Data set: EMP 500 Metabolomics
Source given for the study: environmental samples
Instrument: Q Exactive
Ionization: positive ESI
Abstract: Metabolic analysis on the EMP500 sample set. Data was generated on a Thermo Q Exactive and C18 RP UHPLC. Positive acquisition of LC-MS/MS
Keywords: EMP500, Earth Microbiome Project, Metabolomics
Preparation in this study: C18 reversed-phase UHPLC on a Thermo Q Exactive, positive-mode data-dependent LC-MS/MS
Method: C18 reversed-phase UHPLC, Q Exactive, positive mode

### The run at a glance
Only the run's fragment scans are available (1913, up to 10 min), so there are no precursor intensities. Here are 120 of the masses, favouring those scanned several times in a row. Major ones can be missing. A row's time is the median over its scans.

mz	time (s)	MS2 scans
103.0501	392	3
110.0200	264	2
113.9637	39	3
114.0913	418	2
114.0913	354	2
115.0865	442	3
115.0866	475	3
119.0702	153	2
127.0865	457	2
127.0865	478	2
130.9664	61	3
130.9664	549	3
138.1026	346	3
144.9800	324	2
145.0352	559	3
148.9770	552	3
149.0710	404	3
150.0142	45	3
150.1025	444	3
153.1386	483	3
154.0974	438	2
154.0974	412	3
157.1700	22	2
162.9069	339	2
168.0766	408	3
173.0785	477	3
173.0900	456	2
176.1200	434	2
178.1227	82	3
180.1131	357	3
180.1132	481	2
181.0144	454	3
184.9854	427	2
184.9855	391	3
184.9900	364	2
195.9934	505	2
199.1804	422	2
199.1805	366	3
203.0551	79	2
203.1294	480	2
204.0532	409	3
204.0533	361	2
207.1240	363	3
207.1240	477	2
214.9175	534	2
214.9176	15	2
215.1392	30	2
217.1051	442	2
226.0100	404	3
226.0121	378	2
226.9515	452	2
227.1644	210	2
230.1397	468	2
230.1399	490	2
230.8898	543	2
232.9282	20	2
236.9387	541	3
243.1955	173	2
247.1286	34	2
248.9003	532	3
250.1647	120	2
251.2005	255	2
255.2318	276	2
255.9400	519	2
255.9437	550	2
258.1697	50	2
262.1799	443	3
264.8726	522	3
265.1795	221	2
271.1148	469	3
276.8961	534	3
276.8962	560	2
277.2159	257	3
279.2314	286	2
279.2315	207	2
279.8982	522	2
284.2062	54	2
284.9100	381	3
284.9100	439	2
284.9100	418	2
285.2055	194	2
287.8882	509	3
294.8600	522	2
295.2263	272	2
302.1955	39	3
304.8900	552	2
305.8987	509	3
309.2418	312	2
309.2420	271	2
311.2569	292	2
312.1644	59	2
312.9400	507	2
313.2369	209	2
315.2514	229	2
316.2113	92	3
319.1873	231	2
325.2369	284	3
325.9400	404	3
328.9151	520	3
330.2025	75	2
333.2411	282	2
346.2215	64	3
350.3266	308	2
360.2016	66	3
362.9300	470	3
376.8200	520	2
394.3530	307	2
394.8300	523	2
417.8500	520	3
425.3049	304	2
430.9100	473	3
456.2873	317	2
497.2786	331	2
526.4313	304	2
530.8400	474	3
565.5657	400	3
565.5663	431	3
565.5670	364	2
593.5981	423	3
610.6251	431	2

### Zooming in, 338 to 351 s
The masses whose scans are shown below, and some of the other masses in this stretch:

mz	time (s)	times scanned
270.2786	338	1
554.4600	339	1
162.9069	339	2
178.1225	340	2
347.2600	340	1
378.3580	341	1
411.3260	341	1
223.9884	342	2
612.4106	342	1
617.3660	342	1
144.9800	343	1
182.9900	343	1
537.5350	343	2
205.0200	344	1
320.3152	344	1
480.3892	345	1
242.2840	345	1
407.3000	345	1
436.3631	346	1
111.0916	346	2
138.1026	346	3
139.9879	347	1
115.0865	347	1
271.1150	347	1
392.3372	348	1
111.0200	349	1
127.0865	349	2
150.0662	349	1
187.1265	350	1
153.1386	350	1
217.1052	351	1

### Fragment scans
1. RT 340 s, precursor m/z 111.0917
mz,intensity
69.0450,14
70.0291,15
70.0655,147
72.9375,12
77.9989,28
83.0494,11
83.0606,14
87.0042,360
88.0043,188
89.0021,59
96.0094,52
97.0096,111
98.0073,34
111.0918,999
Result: Tentative composition C6H11N2+. The call may need more than this one scan.

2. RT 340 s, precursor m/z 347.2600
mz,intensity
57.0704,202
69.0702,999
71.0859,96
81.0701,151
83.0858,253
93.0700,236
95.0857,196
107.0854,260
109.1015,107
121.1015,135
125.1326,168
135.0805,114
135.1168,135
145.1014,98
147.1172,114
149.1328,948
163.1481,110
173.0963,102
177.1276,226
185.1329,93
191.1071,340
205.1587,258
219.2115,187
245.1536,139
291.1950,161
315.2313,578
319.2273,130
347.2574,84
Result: C22H35O3+; most likely C22H34O3 as [M+H]+. No structure assigned.
Possible structures for C22H34O3 [M+H]+ (probability): Volemolide, COC12CCC3(C)C(CCC3C(C)C=CC(C)C(C)C)C1=CC(=O)O2: 43% | COC(=O)C1=CC(=O)CCC2(C)C1CCC2C(C)C=CC(C)C(C)C: 6% | Demethylincisterol A5, CC(=CC(C)C1CCC2C3=CC(=O)OC3(O)CCC21C)C(C)C(C)C: 4% | other: 47%
Peak assignments: m/z 57.0704 C4H9+ | m/z 69.0702 C5H9+ | m/z 71.0859 C5H11+ | m/z 81.0701 C6H9+ | m/z 83.0858 C6H11+ | m/z 93.0700 C7H9+ | m/z 95.0857 C7H11+ | m/z 107.0854 C8H11+ | m/z 109.1015 C8H13+ | m/z 121.1015 C9H13+ | m/z 125.1326 C9H17+ | m/z 135.0805 C9H11O+ | m/z 135.1168 C10H15+ | m/z 145.1014 C11H13+ | m/z 147.1172 C11H15+ | m/z 149.1328 C11H17+ loss of C11H18O3 | m/z 163.1481 C12H19+ loss of C10H16O3 | m/z 173.0963 C12H13O+ loss of C10H22O2 | m/z 177.1276 C12H17O+ loss of C10H18O2 | m/z 185.1329 C14H17+ loss of C8H18O3 | m/z 191.1071 C12H15O2+ loss of C10H20O | m/z 205.1587 C14H21O+ loss of C8H14O2 | m/z 219.2115 C16H27+ loss of C6H8O3 | m/z 245.1536 C16H21O2+ loss of C6H14O | m/z 291.1950 C18H27O3+ loss of C4H8 | m/z 315.2313 C21H31O2+ loss of CH4O | m/z 319.2273 C20H31O3+ loss of C2H4 | m/z 347.2574 precursor

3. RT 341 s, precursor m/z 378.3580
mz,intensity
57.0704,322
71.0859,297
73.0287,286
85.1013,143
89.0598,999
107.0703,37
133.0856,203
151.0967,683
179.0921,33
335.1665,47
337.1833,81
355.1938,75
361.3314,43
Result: [M+NH4]+ of C21H44O4; probably 2-[2-(2-pentadecoxyethoxy)ethoxy]ethanol, CCCCCCCCCCCCCCCOCCOCCOCCO or a near isomer. Likely class: Organooxygen compounds.
Peak assignments: m/z 57.0704 C4H9+ | m/z 71.0859 C5H11+ | m/z 73.0287 C3H5O2+ | m/z 85.1013 C6H13+ | m/z 151.0967 C6H15O4+ | m/z 361.3314 C21H45O4+ loss of NH3

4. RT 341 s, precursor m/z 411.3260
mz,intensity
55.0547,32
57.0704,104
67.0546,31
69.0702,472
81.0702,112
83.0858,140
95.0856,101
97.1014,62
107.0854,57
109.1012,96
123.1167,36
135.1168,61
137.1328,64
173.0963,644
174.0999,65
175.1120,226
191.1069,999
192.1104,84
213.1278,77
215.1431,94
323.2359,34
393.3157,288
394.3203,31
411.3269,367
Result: The ion is C28H43O2+. A better scan would help confirm this.
Peak assignments: m/z 57.0704 C4H9+ | m/z 69.0702 C5H9+ | m/z 81.0702 C6H9+ | m/z 83.0858 C6H11+ | m/z 95.0856 C7H11+ | m/z 97.1014 C7H13+ | m/z 107.0854 C8H11+ | m/z 109.1012 C8H13+ | m/z 135.1168 C10H15+ | m/z 137.1328 C10H17+ | m/z 173.0963 C12H13O+ | m/z 175.1120 C12H15O+ | m/z 191.1069 C12H15O2+ | m/z 213.1278 C15H17O+ loss of C13H26O | m/z 215.1431 C15H19O+ loss of C13H24O | m/z 393.3157 C28H41O+ loss of H2O | m/z 411.3269 precursor

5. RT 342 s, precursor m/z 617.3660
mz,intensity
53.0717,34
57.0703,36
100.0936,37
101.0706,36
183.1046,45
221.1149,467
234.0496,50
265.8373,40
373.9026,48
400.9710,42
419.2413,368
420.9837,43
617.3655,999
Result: Tentative composition C33H54NaO9+.
Peak assignments: m/z 57.0703 C4H9+ | m/z 221.1149 C11H18NaO3+ | m/z 234.0496 C10H11NaO5+• | m/z 617.3655 precursor

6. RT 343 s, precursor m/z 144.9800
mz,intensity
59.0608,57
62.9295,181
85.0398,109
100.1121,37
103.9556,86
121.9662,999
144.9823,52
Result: Likely inorganic or metal-containing ion. A better scan would help confirm this.

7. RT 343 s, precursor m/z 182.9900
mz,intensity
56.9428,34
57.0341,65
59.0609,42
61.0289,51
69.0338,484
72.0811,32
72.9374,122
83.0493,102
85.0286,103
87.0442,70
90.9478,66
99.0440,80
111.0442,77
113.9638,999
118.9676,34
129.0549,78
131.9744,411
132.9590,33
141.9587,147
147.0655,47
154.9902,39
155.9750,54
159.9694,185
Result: Likely inorganic or metal-containing ion. A better scan would help confirm this.

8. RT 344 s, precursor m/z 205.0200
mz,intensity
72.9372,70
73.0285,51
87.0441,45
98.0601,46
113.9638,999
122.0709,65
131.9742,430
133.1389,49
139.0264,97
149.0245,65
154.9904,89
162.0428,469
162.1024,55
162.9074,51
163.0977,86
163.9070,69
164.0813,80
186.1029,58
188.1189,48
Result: Likely inorganic or metal-containing ion.

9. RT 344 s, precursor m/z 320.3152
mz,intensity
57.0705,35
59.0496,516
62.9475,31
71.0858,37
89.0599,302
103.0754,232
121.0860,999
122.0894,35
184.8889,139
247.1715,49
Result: [M+NH4]+ of C18H38O3; probably 1-[2-(2-methoxyethoxy)ethoxy]tridecane, CCCCCCCCCCCCCOCCOCCOC or a near isomer. Likely class: Organooxygen compounds.
Peak assignments: m/z 59.0496 C3H7O+ | m/z 103.0754 C5H11O2+ | m/z 121.0860 C5H13O3+ loss of C13H29N

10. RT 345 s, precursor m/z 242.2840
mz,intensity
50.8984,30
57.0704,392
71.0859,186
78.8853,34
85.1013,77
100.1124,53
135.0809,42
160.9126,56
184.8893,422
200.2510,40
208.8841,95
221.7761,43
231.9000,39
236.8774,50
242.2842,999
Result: The ion is C16H36N+. Likely class: Organonitrogen compounds.
Peak assignments: m/z 57.0704 C4H9+ loss of C12H27N | m/z 71.0859 C5H11+ loss of C11H25N | m/z 85.1013 C6H13+ loss of C10H23N | m/z 100.1124 C6H14N+ loss of C10H22 | m/z 242.2842 precursor

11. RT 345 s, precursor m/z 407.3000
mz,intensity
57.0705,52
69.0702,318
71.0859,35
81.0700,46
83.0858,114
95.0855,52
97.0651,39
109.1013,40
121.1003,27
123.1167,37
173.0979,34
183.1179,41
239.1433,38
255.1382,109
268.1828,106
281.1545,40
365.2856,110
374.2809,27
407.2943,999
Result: By mass alone: 123.1167 C9H15+, 109.1013 C8H13+, 97.0651 C6H9O+, 95.0855 C7H11+, 83.0858 C6H11+, 81.0700 C6H9+, 71.0859 C5H11+, 69.0702 C5H9+, 57.0705 C4H9+. No formula scored well. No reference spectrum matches.

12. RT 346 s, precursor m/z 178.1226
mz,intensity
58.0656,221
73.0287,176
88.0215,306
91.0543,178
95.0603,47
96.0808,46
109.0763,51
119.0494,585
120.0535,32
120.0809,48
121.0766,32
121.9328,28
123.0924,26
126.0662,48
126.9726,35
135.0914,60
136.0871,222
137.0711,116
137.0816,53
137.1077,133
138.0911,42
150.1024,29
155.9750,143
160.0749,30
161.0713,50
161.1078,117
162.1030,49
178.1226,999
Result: The ion is C11H16NO+.

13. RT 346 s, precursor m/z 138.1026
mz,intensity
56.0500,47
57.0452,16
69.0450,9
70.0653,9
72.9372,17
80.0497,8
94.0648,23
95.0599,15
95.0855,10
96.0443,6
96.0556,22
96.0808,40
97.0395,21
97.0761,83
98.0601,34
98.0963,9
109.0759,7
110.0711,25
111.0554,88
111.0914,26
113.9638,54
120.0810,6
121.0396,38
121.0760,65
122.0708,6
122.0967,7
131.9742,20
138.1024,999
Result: Tentative composition C7H12N3+.
Peak assignments: m/z 56.0500 C3H6N+ loss of C4H6N2 | m/z 57.0452 C2H5N2+ loss of C5H7N | m/z 69.0450 C3H5N2+ loss of C4H7N | m/z 70.0653 C4H8N+ loss of C3H4N2 | m/z 80.0497 C5H6N+ loss of C2H6N2 | m/z 94.0648 C6H8N+ loss of CH4N2 | m/z 95.0599 C5H7N2+ loss of C2H5N | m/z 96.0556 C4H6N3+ loss of C3H6 | m/z 96.0808 C6H10N+ loss of CH2N2 | m/z 97.0761 C5H9N2+ loss of C2H3N | m/z 98.0963 C6H12N+ loss of CN2 | m/z 109.0759 C6H9N2+ loss of CH3N | m/z 110.0711 C5H8N3+ loss of C2H4 | m/z 111.0914 C6H11N2+ loss of HCN | m/z 121.0760 C7H9N2+ loss of NH3 | m/z 122.0708 C6H8N3+ loss of CH4 | m/z 138.1024 precursor

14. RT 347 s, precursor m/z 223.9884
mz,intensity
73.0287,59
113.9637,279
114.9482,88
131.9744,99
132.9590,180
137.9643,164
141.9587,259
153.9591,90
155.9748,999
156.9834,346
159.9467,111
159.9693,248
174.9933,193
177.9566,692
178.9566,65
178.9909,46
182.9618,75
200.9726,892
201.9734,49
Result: Likely inorganic or metal-containing ion.

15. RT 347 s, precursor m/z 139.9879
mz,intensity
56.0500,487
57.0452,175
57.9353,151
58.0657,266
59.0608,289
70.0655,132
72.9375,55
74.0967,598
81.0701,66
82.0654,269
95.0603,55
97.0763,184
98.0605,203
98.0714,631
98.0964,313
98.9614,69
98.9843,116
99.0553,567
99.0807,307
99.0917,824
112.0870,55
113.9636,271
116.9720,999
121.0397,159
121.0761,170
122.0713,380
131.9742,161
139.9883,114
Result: No formula scored well. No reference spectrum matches.

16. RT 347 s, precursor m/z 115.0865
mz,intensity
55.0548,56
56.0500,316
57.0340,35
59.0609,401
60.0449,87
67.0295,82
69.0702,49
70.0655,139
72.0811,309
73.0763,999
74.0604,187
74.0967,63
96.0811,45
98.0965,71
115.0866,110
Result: C5H11N2O+; most likely C5H10N2O as [M+H]+. No structure assigned.
Possible structures for C5H10N2O [M+H]+ (probability): N-(1-aminopropylidene)acetamide, CCC(N)=NC(C)=O: 6% | N-ethanimidoyl-N-methylacetamide, CC(=N)N(C)C(C)=O: 5% | other: 89%
Peak assignments: m/z 55.0548 C4H7+ loss of CH4N2O | m/z 56.0500 C3H6N+ loss of C2H5NO | m/z 59.0609 C2H7N2+ loss of C3H4O | m/z 60.0449 C2H6NO+ loss of C3H5N | m/z 67.0295 C3H3N2+ | m/z 70.0655 C4H8N+ loss of CH3NO | m/z 72.0811 C4H10N+ loss of HNCO | m/z 73.0763 C3H9N2+ loss of C2H2O | m/z 74.0604 C3H8NO+ loss of C2H3N | m/z 115.0866 precursor

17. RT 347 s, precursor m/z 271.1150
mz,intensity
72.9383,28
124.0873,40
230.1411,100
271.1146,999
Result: Likely inorganic or metal-containing ion. A better scan would help confirm this.

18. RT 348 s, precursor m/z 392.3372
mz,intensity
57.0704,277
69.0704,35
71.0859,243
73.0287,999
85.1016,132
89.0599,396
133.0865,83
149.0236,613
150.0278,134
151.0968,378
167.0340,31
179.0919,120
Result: C21H46NO5+; most likely C21H42O5 as [M+NH4]+. No structure assigned.
Possible structures for C21H42O5 [M+NH4]+ (probability): CCCCCCCCCCCCCCOCCOCCOCCOC=O (in silico): 19% | other: 81%
Peak assignments: m/z 57.0704 C4H9+ | m/z 71.0859 C5H11+ | m/z 73.0287 C3H5O2+ | m/z 85.1016 C6H13+ | m/z 151.0968 C6H15O4+ | m/z 179.0919 C7H15O5+

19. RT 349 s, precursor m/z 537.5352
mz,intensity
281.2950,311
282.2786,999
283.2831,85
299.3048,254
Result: Tentatively N-[2-(hexadecanoylamino)ethyl]hexadecanamide, CCCCCCCCCCCCCCCC(=O)NCCNC(=O)CCCCCCCCCCCCCCC or a related isomer (C34H68N2O2, [M+H]+). Likely class: Fatty Acyls.
Peak assignments: m/z 281.2950 C18H37N2+ | m/z 282.2786 C18H36NO+ | m/z 299.3048 C18H39N2O+

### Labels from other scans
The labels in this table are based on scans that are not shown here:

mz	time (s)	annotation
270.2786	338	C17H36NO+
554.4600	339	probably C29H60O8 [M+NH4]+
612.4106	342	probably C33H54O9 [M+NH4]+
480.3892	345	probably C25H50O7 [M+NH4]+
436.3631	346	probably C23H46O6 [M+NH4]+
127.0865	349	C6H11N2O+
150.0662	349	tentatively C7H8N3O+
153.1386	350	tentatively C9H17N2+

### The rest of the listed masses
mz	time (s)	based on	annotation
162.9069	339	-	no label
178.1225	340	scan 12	probably C11H16NO+
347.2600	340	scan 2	probably C22H34O3 [M+H]+
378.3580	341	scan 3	likely 2-[2-(2-pentadecoxyethoxy)ethoxy]ethanol or an isomer, C21H44O4 [M+NH4]+, usually a lab contaminant
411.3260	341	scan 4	probably C28H43O2+
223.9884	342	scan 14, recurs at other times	probably an inorganic or metal-containing ion (perhaps background, or a peak's tail)
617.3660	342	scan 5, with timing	probably [M+Na]+ of the molecule that gives 612.4106 (C33H54O9)
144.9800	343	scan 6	probably an inorganic or metal-containing ion
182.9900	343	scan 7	probably an inorganic or metal-containing ion
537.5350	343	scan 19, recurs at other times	tentatively N-[2-(hexadecanoylamino)ethyl]hexadecanamide or an isomer, C34H68N2O2 [M+H]+, usually a lab contaminant (perhaps background, or a peak's tail)
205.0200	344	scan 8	probably an inorganic or metal-containing ion
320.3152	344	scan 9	likely 1-[2-(2-methoxyethoxy)ethoxy]tridecane or an isomer, C18H38O3 [M+NH4]+, though it lies in a PEG-type series
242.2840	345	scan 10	C16H36N+
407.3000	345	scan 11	no label
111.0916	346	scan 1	tentatively C6H11N2+
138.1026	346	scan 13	tentatively C7H12N3+
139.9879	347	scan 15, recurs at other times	no label (perhaps background, or a peak's tail)
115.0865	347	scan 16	probably C5H10N2O [M+H]+
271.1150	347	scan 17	probably an inorganic or metal-containing ion
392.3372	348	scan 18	probably C21H42O5 [M+NH4]+
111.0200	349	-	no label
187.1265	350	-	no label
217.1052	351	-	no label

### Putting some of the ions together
- At 342 s, 2 masses probably come from one molecule, C33H54O9: 612.4106 [M+NH4]+ and 617.3660 [M+Na]+.